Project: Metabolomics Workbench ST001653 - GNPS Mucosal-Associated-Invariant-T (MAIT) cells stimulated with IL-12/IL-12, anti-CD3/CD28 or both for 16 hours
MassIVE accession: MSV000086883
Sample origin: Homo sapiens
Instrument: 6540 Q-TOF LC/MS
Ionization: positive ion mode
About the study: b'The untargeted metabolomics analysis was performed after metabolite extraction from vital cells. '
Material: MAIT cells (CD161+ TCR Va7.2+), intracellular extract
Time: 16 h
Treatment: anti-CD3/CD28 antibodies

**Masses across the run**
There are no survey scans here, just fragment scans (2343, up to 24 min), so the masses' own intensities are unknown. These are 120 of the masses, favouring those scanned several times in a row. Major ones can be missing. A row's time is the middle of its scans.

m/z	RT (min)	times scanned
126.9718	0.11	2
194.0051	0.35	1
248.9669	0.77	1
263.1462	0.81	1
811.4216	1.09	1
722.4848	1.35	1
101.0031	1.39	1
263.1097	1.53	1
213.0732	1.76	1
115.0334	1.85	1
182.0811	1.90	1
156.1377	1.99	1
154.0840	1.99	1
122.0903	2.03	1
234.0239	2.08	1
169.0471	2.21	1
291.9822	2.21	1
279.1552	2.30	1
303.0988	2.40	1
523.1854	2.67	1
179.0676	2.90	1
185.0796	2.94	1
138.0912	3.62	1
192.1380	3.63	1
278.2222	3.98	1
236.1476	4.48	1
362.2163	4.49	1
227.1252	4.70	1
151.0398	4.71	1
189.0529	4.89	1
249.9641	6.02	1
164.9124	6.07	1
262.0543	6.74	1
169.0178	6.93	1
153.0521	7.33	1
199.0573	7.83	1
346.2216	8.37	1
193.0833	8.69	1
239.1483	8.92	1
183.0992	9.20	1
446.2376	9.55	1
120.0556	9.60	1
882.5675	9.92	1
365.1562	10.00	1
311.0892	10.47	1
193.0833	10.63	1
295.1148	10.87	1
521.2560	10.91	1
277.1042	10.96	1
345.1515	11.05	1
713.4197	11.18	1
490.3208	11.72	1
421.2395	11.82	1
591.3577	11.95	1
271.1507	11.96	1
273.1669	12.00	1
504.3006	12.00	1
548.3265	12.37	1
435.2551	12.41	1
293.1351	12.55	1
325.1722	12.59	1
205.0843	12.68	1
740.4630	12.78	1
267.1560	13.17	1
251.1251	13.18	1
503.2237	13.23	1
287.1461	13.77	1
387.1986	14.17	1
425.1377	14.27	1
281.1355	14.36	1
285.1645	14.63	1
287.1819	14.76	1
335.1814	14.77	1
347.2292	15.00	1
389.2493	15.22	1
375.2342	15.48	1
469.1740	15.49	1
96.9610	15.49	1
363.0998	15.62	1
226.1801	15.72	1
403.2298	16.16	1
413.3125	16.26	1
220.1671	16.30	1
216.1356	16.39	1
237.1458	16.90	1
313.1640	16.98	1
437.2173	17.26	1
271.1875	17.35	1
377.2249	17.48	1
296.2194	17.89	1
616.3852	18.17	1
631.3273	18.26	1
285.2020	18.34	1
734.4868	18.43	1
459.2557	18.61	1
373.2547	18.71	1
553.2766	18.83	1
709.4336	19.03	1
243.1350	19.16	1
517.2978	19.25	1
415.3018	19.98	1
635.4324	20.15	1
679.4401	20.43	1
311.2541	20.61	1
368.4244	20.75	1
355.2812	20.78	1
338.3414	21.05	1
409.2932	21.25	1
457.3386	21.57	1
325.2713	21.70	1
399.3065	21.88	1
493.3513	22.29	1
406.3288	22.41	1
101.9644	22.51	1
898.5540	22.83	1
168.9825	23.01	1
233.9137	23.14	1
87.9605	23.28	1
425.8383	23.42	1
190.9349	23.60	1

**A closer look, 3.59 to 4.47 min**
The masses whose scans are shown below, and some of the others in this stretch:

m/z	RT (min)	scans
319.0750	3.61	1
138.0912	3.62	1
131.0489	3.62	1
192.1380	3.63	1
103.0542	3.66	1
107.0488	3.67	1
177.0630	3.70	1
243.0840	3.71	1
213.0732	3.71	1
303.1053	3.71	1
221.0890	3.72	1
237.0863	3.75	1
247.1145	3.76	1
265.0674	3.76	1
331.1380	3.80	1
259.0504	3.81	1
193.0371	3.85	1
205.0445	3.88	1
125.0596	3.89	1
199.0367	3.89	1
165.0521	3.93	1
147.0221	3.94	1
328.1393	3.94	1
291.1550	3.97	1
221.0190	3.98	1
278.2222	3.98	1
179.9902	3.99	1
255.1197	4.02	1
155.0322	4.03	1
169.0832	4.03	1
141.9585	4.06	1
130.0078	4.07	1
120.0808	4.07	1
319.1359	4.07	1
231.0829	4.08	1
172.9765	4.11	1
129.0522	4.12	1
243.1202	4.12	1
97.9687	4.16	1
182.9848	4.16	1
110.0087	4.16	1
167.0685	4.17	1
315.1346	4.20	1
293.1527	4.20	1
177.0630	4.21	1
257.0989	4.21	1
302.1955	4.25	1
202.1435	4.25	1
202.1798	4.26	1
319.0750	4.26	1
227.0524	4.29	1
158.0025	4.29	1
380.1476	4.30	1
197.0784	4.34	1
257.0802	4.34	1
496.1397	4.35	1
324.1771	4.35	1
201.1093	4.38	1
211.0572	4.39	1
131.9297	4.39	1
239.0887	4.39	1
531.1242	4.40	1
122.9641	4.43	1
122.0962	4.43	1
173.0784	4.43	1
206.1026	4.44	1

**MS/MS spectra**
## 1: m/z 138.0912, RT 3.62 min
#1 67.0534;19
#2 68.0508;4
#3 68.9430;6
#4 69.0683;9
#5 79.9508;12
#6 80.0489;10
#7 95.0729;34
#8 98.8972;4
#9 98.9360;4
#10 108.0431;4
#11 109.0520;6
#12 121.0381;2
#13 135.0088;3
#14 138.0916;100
Likely formula C8H11NO ([M+H]+, ion C8H12NO+). Estimated probability 0.82.
Peak formulas, by exact mass: 138.0916 C8H12NO+ (precursor); 109.0520 C6H7NO+•; 80.0489 C5H6N+; 67.0534 C5H7+

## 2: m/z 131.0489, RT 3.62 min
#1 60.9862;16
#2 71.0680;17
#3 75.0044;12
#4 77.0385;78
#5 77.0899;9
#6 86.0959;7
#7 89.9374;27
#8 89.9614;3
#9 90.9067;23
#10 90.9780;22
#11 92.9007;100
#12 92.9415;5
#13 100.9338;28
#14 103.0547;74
Best ion formula, uncertain: C9H7O+. Some main peaks are unassigned, so the spectrum may be mixed.

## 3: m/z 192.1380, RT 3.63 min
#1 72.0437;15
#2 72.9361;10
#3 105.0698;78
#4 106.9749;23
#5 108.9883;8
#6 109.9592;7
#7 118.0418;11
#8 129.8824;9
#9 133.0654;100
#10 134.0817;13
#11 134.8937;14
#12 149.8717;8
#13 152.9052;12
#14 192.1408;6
Composition C12H18NO+; not identified further. Estimated probability 0.96.
Peak formulas, by exact mass: 133.0654 C9H9O+; 118.0418 C8H6O+•; 105.0698 C8H9+; 72.0437 C3H6NO+

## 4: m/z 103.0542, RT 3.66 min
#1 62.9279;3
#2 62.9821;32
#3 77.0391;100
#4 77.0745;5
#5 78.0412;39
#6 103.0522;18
Composition C8H7+; not identified further. Estimated probability 0.98.
Peak formulas, by exact mass: 77.0391 C6H5+

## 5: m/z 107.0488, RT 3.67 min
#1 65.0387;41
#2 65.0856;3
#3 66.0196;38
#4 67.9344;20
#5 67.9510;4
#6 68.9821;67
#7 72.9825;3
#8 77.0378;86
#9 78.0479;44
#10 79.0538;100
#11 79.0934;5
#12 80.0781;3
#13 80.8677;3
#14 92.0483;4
Composition C7H7O+; not identified further. Estimated probability 1.00.
Peak formulas, by exact mass: 79.0538 C6H7+; 77.0378 C6H5+; 65.0387 C5H5+

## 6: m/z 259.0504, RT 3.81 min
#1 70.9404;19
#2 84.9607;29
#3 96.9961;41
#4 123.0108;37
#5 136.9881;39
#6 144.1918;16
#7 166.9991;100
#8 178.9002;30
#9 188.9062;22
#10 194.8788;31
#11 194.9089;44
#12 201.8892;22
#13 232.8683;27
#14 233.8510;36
Reads as inorganic or metal-containing ion. Estimated probability 0.65.

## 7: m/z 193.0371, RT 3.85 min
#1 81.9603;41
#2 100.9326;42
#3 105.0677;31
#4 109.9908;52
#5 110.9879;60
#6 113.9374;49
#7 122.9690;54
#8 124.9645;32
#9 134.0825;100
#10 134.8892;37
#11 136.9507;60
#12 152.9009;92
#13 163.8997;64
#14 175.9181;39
Reads as inorganic or metal-containing ion. Estimated probability 0.65.

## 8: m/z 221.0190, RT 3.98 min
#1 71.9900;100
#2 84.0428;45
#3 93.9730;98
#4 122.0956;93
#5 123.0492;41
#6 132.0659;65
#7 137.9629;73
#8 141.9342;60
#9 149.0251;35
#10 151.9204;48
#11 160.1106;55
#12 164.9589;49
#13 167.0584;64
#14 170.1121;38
No confident formula. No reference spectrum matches.

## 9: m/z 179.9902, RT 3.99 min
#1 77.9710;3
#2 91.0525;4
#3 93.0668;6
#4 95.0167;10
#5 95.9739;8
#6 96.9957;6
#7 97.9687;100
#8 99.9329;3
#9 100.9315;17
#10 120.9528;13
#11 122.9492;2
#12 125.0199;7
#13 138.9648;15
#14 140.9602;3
Reads as inorganic or metal-containing ion. Estimated probability 0.80.

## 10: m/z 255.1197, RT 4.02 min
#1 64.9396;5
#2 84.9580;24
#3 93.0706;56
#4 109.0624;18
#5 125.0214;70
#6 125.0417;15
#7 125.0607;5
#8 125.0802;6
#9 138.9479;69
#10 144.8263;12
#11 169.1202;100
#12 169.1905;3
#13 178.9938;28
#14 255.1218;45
Neutral losses: C3H2O3 to 169.1202, C6H10O4 to 109.0624. Low-mass fragments fit 93.0706 C7H9+. No confident formula. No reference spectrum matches.

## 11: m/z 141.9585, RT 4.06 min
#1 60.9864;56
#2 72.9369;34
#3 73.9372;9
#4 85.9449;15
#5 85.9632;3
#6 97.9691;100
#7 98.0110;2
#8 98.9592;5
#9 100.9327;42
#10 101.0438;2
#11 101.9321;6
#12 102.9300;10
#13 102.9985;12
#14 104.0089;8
Reads as inorganic or metal-containing ion. Estimated probability 0.80.

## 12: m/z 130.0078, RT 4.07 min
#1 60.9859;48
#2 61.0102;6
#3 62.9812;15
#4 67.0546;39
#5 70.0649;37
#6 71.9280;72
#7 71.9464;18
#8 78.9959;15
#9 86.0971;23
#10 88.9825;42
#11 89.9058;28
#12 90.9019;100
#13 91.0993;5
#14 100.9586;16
Reads as inorganic or metal-containing ion. Estimated probability 0.80.

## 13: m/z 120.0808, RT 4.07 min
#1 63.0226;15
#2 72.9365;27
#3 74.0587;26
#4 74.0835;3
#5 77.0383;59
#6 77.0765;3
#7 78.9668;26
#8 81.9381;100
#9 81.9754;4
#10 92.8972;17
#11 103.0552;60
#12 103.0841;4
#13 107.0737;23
Best ion formula, uncertain: C8H10N+. Some main peaks are unassigned, so the spectrum may be mixed.

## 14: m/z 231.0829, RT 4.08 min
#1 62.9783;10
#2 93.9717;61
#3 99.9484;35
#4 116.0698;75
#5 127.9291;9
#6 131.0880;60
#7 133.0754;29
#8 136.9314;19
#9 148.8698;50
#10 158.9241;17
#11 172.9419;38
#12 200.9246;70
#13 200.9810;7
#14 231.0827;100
Low-mass fragments fit 133.0754 C8H9N2+. No confident formula. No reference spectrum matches.

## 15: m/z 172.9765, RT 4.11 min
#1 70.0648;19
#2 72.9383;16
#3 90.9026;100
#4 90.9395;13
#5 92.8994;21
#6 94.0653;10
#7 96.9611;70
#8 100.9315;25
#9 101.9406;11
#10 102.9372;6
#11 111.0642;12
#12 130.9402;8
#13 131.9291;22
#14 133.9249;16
Reads as inorganic or metal-containing ion. Estimated probability 0.80.

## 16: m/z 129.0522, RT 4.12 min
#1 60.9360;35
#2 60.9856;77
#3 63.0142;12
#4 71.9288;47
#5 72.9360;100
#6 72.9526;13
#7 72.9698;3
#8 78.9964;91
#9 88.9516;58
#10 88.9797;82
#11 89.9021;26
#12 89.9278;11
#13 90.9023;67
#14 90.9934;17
Reads as inorganic or metal-containing ion. Estimated probability 0.80.

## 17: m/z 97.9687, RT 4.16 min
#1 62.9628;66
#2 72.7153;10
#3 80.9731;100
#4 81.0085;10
Reads as inorganic or metal-containing ion. A better scan would help confirm this. Estimated probability 0.78.

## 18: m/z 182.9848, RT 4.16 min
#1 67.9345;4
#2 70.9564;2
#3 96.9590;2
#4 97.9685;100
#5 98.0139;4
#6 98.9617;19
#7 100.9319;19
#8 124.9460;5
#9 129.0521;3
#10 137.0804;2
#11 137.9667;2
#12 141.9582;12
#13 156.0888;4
Reads as inorganic or metal-containing ion. Estimated probability 0.80.

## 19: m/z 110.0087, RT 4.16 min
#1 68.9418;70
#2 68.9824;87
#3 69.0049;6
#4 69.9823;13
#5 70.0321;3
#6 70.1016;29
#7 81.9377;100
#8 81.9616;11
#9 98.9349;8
Reads as inorganic or metal-containing ion. Estimated probability 0.80.

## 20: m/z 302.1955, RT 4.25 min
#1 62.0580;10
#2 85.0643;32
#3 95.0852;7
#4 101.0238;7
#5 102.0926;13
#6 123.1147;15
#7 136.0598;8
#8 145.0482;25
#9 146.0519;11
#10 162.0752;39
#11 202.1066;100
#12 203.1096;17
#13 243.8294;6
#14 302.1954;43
Best ion formula, uncertain: C15H28NO5+. A better scan would help confirm this. Estimated probability 0.75.
Peak formulas, by exact mass: 302.1954 C15H28NO5+ (precursor); 202.1066 C9H16NO4+; 162.0752 C6H12NO4+; 145.0482 C6H9O4+; 136.0598 C4H10NO4+; 101.0238 C4H5O3+; 95.0852 C7H11+; 85.0643 C5H9O+
Ranked candidates for C15H27NO5 [M+H]+: CC1(C)CC(O)CC(C)(C)N1CCOC(=O)CCC(=O)O, p=0.12; CC1(C)CC(O)CC(C)(C)N1CCOC(=O)CCOC=O, p=0.04; not listed, p=0.84

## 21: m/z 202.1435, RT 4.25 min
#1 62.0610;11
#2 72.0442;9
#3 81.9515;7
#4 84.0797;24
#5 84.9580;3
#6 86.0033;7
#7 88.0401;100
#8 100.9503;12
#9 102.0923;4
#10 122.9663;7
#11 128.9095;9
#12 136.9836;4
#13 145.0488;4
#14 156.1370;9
Likely formula C10H19NO3 ([M+H]+, ion C10H20NO3+).

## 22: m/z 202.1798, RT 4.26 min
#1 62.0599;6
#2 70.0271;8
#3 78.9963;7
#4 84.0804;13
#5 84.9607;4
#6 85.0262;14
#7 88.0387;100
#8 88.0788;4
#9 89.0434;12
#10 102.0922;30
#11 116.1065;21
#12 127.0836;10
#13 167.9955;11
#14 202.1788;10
Likely formula C11H23NO2 ([M+H]+, ion C11H24NO2+). Estimated probability 0.78.
Peak formulas, by exact mass: 202.1788 C11H24NO2+ (precursor); 116.1065 C6H14NO+; 88.0387 C3H6NO2+; 84.0804 C5H10N+; 62.0599 C2H8NO+
Ranked candidates for C11H23NO2 [M+H]+: 4-Hydroxy-1-(2-hydroxyethyl)-2,2,6,6-tetramethylpiperidine, CC1(C)CC(O)CC(C)(C)N1CCO, p=0.20; not listed, p=0.80

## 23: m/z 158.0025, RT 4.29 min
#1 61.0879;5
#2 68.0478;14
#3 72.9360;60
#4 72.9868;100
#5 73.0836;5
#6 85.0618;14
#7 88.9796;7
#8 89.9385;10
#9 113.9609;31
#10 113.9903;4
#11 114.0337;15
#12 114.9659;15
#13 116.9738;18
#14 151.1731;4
Reads as inorganic or metal-containing ion. A better scan would help confirm this. Estimated probability 0.78.

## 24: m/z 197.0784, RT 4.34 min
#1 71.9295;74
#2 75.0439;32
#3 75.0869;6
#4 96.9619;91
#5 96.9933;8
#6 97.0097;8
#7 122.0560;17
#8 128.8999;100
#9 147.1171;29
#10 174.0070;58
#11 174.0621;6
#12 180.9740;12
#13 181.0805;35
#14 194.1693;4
Low-mass fragments fit 75.0439 C3H7O2+. No confident formula. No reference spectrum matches.

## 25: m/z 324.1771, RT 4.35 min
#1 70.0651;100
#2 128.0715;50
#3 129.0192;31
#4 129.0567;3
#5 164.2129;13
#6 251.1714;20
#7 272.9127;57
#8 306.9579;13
Likely formula C15H27NO5 ([M+Na]+, ion C15H27NNaO5+). This ion alone may not settle the call. Estimated probability 0.73.
Peak formulas, by exact mass: 70.0651 C4H8N+

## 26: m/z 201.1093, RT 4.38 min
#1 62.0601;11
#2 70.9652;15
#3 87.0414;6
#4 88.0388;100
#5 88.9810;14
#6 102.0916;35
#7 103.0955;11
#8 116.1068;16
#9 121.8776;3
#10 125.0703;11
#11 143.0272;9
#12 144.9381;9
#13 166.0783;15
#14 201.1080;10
Low-mass fragments fit 62.0601 C2H8NO+. No confident formula. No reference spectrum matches.

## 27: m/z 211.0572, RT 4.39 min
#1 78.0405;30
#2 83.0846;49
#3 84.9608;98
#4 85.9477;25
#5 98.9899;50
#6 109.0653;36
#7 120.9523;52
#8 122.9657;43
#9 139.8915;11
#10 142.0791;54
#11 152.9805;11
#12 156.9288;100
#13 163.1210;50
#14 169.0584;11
Low-mass fragments fit 109.0653 C7H9O+, 83.0846 C6H11+. No confident formula. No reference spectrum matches.

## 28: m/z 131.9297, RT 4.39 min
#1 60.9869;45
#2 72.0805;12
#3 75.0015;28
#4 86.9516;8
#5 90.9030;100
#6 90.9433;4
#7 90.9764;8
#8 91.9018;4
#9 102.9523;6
Reads as inorganic or metal-containing ion. Estimated probability 0.80.

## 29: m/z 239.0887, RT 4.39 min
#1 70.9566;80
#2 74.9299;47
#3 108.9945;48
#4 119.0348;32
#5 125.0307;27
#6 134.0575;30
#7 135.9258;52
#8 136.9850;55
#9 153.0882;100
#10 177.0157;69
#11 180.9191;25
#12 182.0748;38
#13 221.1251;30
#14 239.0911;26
Neutral losses: C3H2O3 to 153.0882. No confident formula. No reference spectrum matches.

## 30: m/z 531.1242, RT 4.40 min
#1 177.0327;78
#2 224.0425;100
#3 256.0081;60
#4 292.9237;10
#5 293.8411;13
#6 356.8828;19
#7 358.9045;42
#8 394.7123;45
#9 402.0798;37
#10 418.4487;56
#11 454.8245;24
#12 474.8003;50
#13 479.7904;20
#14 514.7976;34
Neutral losses: C5H7NO3 to 402.0798. Candidate ion formulas, none certain: C24H23N2O12+ 0.08. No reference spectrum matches.

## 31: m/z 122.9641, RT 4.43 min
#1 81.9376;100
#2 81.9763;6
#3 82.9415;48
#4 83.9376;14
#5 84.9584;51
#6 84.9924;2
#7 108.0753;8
Reads as inorganic or metal-containing ion. Estimated probability 0.80.

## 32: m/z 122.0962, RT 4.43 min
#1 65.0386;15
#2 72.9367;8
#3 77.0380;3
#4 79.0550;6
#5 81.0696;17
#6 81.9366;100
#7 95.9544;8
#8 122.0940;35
Composition C8H12N+; not identified further. Some main peaks are unassigned, so the spectrum may be mixed.

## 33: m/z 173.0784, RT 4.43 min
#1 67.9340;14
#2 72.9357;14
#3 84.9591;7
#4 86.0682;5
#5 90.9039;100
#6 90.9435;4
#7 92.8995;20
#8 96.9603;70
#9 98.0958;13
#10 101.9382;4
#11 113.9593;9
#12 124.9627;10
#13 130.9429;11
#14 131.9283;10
Reads as inorganic or metal-containing ion. Estimated probability 0.80.

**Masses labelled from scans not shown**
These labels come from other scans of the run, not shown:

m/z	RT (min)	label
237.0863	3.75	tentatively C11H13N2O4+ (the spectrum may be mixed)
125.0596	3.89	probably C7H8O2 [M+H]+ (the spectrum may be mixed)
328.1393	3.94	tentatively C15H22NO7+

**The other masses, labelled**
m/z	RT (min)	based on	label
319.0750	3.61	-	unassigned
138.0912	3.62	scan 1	probably C8H11NO [M+H]+
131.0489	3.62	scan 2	tentatively C9H7O+ (the spectrum may be mixed)
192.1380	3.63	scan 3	C12H18NO+
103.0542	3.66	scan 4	C8H7+
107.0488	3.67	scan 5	C7H7O+
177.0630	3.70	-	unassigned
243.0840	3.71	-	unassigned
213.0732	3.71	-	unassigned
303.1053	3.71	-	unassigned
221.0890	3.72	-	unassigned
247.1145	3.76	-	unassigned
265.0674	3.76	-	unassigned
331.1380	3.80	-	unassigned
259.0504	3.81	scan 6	probably an inorganic or metal-containing ion
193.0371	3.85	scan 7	probably an inorganic or metal-containing ion
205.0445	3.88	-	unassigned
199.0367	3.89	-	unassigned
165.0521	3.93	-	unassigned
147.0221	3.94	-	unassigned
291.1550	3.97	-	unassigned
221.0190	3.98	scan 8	unassigned
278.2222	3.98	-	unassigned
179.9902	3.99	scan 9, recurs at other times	probably an inorganic or metal-containing ion (perhaps background, or a peak's tail)
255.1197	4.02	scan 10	unassigned
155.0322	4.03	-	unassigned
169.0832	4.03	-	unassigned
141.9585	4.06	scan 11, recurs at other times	probably an inorganic or metal-containing ion (perhaps background, or a peak's tail)
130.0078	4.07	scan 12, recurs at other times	probably an inorganic or metal-containing ion (perhaps background, or a peak's tail)
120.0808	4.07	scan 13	tentatively C8H10N+ (the spectrum may be mixed)
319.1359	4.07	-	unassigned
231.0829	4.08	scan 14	unassigned
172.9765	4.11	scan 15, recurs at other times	probably an inorganic or metal-containing ion (perhaps background, or a peak's tail)
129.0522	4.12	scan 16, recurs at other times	probably an inorganic or metal-containing ion (perhaps background, or a peak's tail)
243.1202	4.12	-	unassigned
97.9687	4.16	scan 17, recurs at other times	probably an inorganic or metal-containing ion (perhaps background, or a peak's tail)
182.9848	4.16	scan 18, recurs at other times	probably an inorganic or metal-containing ion (perhaps background, or a peak's tail)
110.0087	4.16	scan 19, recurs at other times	probably an inorganic or metal-containing ion (perhaps background, or a peak's tail)
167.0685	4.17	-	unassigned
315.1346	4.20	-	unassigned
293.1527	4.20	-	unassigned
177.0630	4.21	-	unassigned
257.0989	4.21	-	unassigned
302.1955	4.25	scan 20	tentatively C15H28NO5+
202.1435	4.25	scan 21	probably C10H19NO3 [M+H]+
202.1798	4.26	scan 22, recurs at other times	probably C11H23NO2 [M+H]+ (perhaps background, or a peak's tail)
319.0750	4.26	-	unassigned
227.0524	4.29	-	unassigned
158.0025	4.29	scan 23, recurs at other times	probably an inorganic or metal-containing ion (perhaps background, or a peak's tail)
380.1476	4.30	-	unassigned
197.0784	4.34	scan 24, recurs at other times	unassigned (perhaps background, or a peak's tail)
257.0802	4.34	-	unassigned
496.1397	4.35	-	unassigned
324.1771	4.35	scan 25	probably C15H27NO5 [M+Na]+
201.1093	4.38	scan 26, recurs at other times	unassigned (perhaps background, or a peak's tail)
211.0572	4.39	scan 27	unassigned
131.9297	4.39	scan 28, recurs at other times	probably an inorganic or metal-containing ion (perhaps background, or a peak's tail)
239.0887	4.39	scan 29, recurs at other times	unassigned (perhaps background, or a peak's tail)
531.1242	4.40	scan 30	unassigned
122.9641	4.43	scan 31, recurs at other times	probably an inorganic or metal-containing ion (perhaps background, or a peak's tail)
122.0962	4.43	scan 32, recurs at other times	probably C8H12N+ (the spectrum may be mixed) (perhaps background, or a peak's tail)
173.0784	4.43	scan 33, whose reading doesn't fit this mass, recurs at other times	unassigned (perhaps background, or a peak's tail)
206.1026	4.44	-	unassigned